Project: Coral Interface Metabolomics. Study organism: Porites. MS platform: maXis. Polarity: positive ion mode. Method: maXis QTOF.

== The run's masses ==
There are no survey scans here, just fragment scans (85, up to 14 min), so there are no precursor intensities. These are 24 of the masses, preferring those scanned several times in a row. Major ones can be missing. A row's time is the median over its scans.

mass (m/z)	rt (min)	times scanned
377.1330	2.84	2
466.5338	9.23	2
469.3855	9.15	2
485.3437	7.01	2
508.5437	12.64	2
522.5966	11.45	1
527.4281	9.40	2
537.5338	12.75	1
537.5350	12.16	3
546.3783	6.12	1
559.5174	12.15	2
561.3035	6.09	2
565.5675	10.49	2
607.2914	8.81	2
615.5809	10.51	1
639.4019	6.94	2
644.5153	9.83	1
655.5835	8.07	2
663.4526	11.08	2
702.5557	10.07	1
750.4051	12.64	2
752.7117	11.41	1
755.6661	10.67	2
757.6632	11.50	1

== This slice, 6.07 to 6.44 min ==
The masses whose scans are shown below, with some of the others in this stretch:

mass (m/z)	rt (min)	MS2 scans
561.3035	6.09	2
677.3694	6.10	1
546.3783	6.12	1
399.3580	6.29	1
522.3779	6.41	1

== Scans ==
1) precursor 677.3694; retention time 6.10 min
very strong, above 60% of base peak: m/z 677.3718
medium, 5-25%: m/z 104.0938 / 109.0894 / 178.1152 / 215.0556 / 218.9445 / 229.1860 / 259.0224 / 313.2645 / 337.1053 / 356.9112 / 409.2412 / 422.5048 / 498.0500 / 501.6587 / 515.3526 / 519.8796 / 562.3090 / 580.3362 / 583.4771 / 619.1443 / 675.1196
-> Tentative composition C41H49N4O5+.

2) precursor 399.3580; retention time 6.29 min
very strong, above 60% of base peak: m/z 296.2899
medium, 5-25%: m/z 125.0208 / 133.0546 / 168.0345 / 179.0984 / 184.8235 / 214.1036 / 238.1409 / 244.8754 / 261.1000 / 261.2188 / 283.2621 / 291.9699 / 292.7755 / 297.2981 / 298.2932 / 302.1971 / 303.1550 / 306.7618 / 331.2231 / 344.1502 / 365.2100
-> Tentative composition C23H47N2O3+. Much of the strong signal is not assigned to this ion.

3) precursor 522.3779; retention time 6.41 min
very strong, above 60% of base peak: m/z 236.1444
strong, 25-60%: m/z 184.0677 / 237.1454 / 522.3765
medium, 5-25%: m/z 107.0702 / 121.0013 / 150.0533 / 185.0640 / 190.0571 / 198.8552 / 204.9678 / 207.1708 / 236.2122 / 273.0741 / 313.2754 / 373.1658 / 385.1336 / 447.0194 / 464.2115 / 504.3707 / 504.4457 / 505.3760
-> Tentative composition C30H52NO6+. Estimated probability 0.83.
Fragment ions: 107.0702: C4H11O3+; 236.1444: C17H18N+; 313.2754: C19H37O3+; 504.3707: C30H50NO5+ loss of H2O; 522.3765: C30H52NO6+ (precursor)

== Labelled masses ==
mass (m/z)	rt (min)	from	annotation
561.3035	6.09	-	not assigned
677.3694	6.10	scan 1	tentatively C41H49N4O5+
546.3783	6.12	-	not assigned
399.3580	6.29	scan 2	tentatively C23H47N2O3+ (the spectrum may be mixed)
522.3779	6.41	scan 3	tentatively C30H52NO6+